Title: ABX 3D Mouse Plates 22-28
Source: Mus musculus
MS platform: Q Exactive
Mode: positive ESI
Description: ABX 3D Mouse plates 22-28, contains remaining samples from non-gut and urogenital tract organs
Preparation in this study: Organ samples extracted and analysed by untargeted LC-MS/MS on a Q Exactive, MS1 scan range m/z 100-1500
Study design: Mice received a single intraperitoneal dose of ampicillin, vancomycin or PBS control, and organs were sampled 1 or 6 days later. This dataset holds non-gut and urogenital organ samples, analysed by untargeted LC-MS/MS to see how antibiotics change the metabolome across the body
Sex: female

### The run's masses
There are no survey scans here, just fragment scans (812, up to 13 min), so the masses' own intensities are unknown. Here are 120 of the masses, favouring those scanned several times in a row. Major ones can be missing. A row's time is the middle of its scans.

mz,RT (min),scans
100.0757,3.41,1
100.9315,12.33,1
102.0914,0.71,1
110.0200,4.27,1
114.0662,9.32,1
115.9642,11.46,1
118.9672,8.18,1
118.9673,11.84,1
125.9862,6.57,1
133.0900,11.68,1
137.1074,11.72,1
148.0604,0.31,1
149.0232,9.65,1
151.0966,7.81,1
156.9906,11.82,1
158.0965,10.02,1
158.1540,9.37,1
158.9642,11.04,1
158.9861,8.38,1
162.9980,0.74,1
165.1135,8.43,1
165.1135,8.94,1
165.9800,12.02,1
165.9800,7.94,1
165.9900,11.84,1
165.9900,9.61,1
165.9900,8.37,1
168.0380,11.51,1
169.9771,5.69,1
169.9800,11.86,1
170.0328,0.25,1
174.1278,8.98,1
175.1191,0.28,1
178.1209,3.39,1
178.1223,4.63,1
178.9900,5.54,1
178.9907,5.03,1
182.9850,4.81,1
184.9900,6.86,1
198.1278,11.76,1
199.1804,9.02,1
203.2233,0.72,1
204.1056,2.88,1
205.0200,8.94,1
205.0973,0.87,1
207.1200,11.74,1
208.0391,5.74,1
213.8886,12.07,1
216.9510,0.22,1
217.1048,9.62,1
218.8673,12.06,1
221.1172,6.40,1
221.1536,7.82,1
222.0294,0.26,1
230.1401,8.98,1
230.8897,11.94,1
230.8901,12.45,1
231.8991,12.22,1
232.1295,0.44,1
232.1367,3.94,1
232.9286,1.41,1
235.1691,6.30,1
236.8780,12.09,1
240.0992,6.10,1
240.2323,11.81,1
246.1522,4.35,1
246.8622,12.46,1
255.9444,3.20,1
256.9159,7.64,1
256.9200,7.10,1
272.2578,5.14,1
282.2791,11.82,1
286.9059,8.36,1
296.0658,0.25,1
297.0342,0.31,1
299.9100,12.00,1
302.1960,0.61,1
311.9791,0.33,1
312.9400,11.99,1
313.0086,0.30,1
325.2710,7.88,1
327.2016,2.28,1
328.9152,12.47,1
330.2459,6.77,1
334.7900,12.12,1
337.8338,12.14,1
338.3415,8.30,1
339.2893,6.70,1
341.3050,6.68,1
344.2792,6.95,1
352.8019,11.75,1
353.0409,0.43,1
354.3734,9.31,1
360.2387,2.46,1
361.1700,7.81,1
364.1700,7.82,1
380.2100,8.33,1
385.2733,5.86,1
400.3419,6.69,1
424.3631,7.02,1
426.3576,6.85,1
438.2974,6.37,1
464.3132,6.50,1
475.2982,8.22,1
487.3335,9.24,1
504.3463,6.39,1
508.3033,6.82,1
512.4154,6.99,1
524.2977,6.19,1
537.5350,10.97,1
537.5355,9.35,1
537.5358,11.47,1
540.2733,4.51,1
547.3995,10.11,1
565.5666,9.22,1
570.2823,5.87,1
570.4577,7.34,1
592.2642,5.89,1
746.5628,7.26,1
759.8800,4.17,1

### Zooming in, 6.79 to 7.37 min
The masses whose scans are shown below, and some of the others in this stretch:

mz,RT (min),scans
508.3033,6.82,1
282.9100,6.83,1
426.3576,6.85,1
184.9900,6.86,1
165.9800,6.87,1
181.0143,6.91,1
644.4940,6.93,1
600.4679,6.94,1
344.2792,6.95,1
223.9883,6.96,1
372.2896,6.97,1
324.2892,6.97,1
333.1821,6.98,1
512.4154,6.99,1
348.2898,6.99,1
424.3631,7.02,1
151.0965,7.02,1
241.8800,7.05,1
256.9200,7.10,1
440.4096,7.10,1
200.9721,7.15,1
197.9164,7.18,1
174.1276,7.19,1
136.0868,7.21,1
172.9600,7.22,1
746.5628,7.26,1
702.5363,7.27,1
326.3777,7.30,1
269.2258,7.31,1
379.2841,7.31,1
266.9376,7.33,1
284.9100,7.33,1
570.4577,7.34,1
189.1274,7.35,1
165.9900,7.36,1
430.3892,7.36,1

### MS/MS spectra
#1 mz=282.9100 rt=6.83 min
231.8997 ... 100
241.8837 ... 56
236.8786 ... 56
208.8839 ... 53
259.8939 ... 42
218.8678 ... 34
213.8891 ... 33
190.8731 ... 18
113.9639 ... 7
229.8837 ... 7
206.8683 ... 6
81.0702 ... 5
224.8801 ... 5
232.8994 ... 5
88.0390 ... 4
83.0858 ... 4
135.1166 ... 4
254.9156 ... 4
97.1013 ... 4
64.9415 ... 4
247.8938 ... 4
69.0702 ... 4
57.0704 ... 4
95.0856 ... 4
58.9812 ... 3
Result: Reads as inorganic or metal-containing ion. Estimated probability 0.80.

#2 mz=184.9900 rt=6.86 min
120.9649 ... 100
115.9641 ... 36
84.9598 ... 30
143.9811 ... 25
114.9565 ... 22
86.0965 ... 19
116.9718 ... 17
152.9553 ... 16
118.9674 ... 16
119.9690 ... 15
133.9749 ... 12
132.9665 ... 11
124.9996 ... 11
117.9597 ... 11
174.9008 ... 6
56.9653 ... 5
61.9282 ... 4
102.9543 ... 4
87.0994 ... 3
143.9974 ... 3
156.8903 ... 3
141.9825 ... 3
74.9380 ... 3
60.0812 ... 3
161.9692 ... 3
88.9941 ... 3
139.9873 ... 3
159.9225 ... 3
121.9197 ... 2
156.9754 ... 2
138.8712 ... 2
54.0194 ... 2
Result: Reads as inorganic or metal-containing ion. Estimated probability 0.80.

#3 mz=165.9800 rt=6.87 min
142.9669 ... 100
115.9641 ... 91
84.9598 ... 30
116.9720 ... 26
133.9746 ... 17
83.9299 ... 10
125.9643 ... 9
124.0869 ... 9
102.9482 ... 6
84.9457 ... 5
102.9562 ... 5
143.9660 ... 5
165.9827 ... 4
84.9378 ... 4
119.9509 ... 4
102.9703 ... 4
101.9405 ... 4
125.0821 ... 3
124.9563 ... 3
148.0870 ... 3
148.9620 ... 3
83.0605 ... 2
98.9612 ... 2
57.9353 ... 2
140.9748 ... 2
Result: Reads as inorganic or metal-containing ion. Estimated probability 0.80.

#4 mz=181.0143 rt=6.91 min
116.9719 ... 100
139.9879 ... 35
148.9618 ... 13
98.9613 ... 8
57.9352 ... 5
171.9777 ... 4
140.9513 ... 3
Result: Reads as inorganic or metal-containing ion. Estimated probability 0.80.

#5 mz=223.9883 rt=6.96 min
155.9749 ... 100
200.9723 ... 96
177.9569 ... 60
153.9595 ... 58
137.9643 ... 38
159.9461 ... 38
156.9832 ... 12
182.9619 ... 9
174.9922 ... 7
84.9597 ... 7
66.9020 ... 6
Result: Reads as inorganic or metal-containing ion. Estimated probability 0.80.

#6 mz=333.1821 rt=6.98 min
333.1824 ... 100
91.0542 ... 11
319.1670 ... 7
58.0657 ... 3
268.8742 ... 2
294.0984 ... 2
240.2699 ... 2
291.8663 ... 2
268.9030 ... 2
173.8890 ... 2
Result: Ion C19H21N6+, likely [M+H]+ of C19H20N6; structure open. A better scan would help confirm this. Estimated probability 0.74.
Annotated peaks:
58.0657 C3H8N+
91.0542 C7H7+
319.1670 C18H19N6+ loss of CH2
333.1824 C19H21N6+ precursor

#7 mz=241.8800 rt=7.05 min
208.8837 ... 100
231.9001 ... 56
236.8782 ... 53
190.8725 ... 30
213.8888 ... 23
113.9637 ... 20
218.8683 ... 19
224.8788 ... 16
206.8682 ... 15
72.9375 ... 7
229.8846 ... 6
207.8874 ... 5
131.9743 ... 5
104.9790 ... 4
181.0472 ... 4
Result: Reads as inorganic or metal-containing ion. Estimated probability 0.80.

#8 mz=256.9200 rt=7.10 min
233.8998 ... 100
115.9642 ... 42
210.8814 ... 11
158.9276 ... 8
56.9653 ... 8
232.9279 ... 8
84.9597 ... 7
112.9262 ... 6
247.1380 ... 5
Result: Reads as inorganic or metal-containing ion. A better scan would help confirm this. Estimated probability 0.78.

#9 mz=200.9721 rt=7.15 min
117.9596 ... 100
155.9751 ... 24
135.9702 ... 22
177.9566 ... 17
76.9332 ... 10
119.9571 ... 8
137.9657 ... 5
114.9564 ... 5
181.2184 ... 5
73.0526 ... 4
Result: Reads as inorganic or metal-containing ion. Estimated probability 0.80.

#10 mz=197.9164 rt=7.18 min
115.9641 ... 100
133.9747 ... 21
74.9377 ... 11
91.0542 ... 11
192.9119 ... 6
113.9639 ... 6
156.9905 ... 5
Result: Reads as inorganic or metal-containing ion. Estimated probability 0.80.

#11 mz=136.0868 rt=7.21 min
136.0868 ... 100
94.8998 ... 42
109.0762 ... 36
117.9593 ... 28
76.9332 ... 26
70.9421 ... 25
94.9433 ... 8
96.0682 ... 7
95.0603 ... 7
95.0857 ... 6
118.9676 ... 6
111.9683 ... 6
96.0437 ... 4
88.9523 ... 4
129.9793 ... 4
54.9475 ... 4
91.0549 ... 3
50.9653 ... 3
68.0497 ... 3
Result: Composition C7H10N3+; not identified further.

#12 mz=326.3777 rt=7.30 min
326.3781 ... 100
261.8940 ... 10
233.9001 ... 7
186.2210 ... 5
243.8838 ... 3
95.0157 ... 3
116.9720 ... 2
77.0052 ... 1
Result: Tentative composition C22H48N+.

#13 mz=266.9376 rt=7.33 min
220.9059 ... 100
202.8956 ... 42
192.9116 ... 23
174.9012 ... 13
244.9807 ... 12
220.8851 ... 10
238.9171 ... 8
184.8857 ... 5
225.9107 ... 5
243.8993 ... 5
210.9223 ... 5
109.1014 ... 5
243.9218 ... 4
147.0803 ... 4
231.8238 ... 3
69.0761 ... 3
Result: Reads as inorganic or metal-containing ion. Estimated probability 0.80.

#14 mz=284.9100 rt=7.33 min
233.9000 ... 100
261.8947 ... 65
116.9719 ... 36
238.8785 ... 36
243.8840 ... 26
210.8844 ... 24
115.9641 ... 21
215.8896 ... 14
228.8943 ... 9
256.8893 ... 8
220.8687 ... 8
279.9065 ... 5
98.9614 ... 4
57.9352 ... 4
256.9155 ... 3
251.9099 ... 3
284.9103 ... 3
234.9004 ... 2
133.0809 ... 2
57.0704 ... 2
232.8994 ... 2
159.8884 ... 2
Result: Reads as inorganic or metal-containing ion. Estimated probability 0.80.

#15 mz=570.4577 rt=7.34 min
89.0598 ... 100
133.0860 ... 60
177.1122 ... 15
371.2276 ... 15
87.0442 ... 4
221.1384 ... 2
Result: Ion C29H64NO9+, likely [M+NH4]+ of C29H60O9; structure open. Estimated probability 0.96. Likely class: Organooxygen compounds.
Candidates for C29H60O9 [M+NH4]+, with the chance of each:
0.26 CCCCCCCCCCCC(C)OCCOCCOCCOCCOCCOCCOCCOCCO
0.14 CCCCCCCCCCCCCOCCOCCOCCOCCOCCOCCOCCOCCO
0.04 CCCCCCCCCCC(CC)OCCOCCOCCOCCOCCOCCOCCOCCO (in silico)
0.03 CCCCCCC(CCCCCC)OCCOCCOCCOCCOCCOCCOCCOCCO (in silico)
0.53 not listed
Annotated peaks:
89.0598 C4H9O2+
133.0860 C6H13O3+
177.1122 C8H17O4+
371.2276 C16H35O9+

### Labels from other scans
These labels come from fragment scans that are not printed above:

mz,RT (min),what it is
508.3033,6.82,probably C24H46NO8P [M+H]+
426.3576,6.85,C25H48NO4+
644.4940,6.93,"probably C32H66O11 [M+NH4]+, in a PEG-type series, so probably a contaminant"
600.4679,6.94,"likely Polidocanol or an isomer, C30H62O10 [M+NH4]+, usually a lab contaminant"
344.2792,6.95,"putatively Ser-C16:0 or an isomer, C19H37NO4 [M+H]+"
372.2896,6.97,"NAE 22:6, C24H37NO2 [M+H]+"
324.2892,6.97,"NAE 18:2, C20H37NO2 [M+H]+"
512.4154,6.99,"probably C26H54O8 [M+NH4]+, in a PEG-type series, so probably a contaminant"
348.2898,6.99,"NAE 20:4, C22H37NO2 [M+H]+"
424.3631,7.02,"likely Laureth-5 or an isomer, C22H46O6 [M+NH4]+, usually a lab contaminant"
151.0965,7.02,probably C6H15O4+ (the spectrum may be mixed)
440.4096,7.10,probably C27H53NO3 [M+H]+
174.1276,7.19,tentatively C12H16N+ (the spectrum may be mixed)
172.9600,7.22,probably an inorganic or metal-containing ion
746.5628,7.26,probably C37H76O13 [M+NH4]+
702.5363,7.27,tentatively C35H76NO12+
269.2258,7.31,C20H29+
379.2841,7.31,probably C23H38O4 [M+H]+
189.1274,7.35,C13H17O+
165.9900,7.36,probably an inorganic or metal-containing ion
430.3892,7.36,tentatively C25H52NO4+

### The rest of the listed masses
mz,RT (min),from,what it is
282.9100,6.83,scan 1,probably an inorganic or metal-containing ion
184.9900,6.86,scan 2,probably an inorganic or metal-containing ion
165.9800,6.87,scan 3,probably an inorganic or metal-containing ion
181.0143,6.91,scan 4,probably an inorganic or metal-containing ion
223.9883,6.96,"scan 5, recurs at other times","probably an inorganic or metal-containing ion (perhaps background, or a peak's tail)"
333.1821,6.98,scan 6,probably C19H20N6 [M+H]+
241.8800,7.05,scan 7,probably an inorganic or metal-containing ion
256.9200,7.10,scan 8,probably an inorganic or metal-containing ion
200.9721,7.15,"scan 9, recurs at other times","probably an inorganic or metal-containing ion (perhaps background, or a peak's tail)"
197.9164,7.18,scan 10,probably an inorganic or metal-containing ion
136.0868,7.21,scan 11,probably C7H10N3+
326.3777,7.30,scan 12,tentatively C22H48N+
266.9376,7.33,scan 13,probably an inorganic or metal-containing ion
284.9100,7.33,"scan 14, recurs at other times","probably an inorganic or metal-containing ion (perhaps background, or a peak's tail)"
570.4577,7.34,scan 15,"probably C29H60O9 [M+NH4]+, in a PEG-type series, so probably a contaminant"